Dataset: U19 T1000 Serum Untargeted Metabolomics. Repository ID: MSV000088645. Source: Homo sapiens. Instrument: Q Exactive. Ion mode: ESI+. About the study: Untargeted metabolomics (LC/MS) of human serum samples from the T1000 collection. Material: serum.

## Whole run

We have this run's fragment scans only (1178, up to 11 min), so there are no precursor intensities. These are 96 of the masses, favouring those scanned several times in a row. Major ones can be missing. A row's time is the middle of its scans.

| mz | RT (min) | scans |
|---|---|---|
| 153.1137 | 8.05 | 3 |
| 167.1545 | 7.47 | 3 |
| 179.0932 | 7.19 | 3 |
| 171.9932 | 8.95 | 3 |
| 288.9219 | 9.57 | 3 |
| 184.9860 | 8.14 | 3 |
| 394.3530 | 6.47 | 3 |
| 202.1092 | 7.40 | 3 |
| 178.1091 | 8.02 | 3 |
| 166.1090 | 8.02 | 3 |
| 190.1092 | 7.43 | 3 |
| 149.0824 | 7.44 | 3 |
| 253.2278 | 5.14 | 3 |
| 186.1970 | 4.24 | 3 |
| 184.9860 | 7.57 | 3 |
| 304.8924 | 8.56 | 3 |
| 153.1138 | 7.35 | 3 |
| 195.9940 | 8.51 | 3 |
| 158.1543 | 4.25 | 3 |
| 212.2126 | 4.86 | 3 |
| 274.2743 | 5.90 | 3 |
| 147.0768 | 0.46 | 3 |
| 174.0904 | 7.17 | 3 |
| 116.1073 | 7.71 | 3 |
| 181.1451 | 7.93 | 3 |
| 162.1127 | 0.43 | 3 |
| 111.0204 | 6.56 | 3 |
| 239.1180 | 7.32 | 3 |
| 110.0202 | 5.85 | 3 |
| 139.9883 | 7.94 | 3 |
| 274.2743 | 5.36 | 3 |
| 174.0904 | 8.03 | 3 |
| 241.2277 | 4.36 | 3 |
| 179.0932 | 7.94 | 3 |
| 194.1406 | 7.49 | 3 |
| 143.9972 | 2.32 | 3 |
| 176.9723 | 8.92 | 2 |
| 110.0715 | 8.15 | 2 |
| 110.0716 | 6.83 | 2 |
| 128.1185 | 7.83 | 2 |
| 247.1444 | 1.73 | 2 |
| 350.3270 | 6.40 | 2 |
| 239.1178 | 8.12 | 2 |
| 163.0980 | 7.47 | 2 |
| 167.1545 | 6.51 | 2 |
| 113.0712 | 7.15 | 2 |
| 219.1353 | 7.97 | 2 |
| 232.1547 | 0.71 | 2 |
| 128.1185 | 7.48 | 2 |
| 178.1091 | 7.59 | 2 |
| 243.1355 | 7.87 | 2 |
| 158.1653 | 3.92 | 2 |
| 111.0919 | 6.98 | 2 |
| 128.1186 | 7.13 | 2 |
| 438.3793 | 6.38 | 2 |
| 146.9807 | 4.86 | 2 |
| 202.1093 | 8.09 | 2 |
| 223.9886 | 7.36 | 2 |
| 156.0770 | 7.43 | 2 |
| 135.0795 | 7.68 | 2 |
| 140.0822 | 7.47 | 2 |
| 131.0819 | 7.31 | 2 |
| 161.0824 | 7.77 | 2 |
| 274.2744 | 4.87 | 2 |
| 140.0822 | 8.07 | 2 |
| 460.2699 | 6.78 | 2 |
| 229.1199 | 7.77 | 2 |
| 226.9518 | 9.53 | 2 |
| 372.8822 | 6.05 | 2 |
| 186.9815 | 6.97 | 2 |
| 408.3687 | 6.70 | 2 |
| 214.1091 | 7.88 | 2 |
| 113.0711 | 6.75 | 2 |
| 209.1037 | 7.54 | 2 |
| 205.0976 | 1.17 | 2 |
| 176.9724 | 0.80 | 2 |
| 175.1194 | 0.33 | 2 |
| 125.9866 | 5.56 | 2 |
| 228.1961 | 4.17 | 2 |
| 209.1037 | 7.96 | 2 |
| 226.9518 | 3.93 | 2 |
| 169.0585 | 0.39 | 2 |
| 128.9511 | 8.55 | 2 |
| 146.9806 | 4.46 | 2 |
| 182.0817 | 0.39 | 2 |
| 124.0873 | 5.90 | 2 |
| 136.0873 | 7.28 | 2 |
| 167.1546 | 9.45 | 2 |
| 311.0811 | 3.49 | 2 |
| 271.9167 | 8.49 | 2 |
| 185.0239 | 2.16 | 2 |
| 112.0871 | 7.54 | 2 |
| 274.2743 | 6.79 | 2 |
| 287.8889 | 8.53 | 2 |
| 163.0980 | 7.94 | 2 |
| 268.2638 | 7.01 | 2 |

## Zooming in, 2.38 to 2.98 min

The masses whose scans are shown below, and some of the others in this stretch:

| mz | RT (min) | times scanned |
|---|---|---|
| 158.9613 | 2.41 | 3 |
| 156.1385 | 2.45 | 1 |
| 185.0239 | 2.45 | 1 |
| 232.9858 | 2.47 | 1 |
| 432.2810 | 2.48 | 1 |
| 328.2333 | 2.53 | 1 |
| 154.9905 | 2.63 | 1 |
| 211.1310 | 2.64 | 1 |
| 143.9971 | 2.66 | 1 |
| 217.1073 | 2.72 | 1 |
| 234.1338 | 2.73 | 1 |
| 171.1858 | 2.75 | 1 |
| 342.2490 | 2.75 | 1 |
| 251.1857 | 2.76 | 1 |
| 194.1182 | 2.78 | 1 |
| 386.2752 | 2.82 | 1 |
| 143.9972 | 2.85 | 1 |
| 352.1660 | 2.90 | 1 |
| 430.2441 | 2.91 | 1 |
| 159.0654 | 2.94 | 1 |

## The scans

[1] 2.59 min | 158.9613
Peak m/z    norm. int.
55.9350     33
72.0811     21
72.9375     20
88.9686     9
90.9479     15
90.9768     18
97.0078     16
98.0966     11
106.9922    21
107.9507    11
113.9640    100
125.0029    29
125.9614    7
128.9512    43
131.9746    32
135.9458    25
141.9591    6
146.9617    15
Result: Likely salt cluster ion.

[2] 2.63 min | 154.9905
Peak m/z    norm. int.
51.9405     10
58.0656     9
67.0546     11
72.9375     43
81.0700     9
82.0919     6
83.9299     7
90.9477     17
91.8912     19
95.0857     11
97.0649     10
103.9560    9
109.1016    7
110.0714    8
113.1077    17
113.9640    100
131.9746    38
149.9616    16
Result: Reads as iron adduct ion (FeC4H7N2O+).

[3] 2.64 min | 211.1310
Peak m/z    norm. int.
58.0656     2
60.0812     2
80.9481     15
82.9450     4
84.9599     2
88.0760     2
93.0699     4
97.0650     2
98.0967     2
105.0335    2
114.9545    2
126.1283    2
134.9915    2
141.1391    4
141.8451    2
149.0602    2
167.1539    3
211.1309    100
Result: Tentative composition C10H20NaO3+. A better scan would help confirm this.

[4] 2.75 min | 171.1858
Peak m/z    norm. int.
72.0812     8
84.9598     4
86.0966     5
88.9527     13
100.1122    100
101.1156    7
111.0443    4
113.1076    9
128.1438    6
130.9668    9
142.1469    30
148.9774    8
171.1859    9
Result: Likely formula C10H22N2 ([M+H]+, ion C10H23N2+).
Chance of each structure for C10H22N2 [M+H]+: N,N,N',N'-tetraethylethene-1,2-diamine, CCN(C=CN(CC)CC)CC: 17%; not listed: 83%
Annotated peaks: 72.0812 C4H10N+; 86.0966 C5H12N+; 100.1122 C6H14N+; 113.1076 C6H13N2+; 128.1438 C8H18N+; 171.1859 precursor

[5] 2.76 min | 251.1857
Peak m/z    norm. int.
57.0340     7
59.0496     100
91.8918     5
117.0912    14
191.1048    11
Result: [M+H]+ of C12H26O5; best candidate, uncertain: Tetrapropylene glycol, CC(O)COC(C)COC(C)COC(C)CO.
Chance of each structure for C12H26O5 [M+H]+: Tetrapropylene glycol, CC(O)COC(C)COC(C)COC(C)CO: 52%; CC(O)COC(C)COCC(C)OCC(C)O: 5%; 1-[2-[2-(2-hydroxypropoxy)propoxy]propoxy]propan-2-ol, CC(O)COCC(C)OCC(C)OCC(C)O: 5%; CC(O)COCC(C)OC(C)COCC(C)O: 5%; not listed: 33%
Annotated peaks: 57.0340 C3H5O+; 59.0496 C3H7O+; 117.0912 C6H13O2+

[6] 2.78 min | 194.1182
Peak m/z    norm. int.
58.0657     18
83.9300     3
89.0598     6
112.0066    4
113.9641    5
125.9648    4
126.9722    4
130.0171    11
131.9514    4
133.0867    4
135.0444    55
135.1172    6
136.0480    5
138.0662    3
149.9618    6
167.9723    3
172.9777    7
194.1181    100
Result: Tentative composition C11H16NO2+.
Chance of each structure: (3-carboxyphenyl)methyl-trimethylazanium, C[N+](C)(C)Cc1cccc(C(=O)O)c1 as [M]+: 34%; (4-carboxyphenyl)methyl-trimethylazanium, C[N+](C)(C)Cc1ccc(C(=O)O)cc1 as [M]+: 12%; 1,3-Benzodioxolylbutanamine, CCC(N)Cc1ccc2c(c1)OCO2 as [M+H]+: 5%; not listed: 49%
Annotated peaks: 58.0657 C3H8N+; 135.0444 C8H7O2+; 135.1172 C10H15+; 194.1181 precursor

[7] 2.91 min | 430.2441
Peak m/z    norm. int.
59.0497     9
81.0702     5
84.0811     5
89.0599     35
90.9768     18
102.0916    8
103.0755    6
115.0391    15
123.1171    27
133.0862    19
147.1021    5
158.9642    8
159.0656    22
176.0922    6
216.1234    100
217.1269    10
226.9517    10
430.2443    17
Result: [M+H]+ of C21H35NO8; best candidate, uncertain: COC(=O)CCC(=O)OCCN1C(C)(C)CC(OC(=O)CCC(=O)OC)CC1(C)C.
Chance of each structure for C21H35NO8 [M+H]+: COC(=O)CCC(=O)OCCN1C(C)(C)CC(OC(=O)CCC(=O)OC)CC1(C)C: 66%; not listed: 34%
Annotated peaks: 59.0497 C3H7O+; 81.0702 C6H9+; 84.0811 C5H10N+; 89.0599 C4H9O2+; 102.0916 C5H12NO+; 103.0755 C5H11O2+; 115.0391 C5H7O3+; 123.1171 C9H15+; 133.0862 C6H13O3+; 147.1021 C7H15O3+; 159.0656 C7H11O4+; 176.0922 C7H14NO4+; 216.1234 C10H18NO4+; 430.2443 precursor

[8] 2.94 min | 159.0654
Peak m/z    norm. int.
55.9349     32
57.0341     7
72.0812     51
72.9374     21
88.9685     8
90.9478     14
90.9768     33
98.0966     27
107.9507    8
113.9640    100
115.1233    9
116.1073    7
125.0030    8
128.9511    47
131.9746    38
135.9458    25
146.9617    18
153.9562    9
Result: Ion formula C7H11O4+; adduct and structure open. A better scan would help confirm this. Much of the strong signal is not assigned to this ion.

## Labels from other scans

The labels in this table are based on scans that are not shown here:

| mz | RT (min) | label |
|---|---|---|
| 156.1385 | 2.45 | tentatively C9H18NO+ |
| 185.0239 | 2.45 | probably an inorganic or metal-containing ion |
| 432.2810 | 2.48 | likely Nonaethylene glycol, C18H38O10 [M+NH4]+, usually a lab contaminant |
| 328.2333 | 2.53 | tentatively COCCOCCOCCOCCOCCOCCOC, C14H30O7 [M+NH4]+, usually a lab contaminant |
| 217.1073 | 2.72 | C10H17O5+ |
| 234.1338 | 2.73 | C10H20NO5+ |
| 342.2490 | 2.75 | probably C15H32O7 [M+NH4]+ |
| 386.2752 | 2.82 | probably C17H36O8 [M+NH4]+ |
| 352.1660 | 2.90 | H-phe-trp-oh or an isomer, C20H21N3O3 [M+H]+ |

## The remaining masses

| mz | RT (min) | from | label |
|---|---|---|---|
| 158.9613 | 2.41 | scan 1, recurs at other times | probably a salt cluster ion (perhaps background, or a peak's tail) |
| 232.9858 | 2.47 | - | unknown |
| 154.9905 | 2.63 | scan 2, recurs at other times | probably an iron adduct ion (perhaps background, or a peak's tail) |
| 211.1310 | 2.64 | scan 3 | tentatively C10H20NaO3+ |
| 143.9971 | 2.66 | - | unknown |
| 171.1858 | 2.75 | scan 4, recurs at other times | probably C10H22N2 [M+H]+ (perhaps background, or a peak's tail) |
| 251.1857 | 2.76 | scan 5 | tentatively Tetrapropylene glycol, C12H26O5 [M+H]+, usually a lab contaminant |
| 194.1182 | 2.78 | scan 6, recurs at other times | tentatively C11H16NO2+ (perhaps background, or a peak's tail) |
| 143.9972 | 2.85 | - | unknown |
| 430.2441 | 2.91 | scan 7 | tentatively COC(=O)CCC(=O)OCCN1C(C)(C)CC(OC(=O)CCC(=O)OC)CC1(C)C, C21H35NO8 [M+H]+, usually a lab contaminant |
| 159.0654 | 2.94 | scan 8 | probably C7H11O4+ (the spectrum may be mixed) |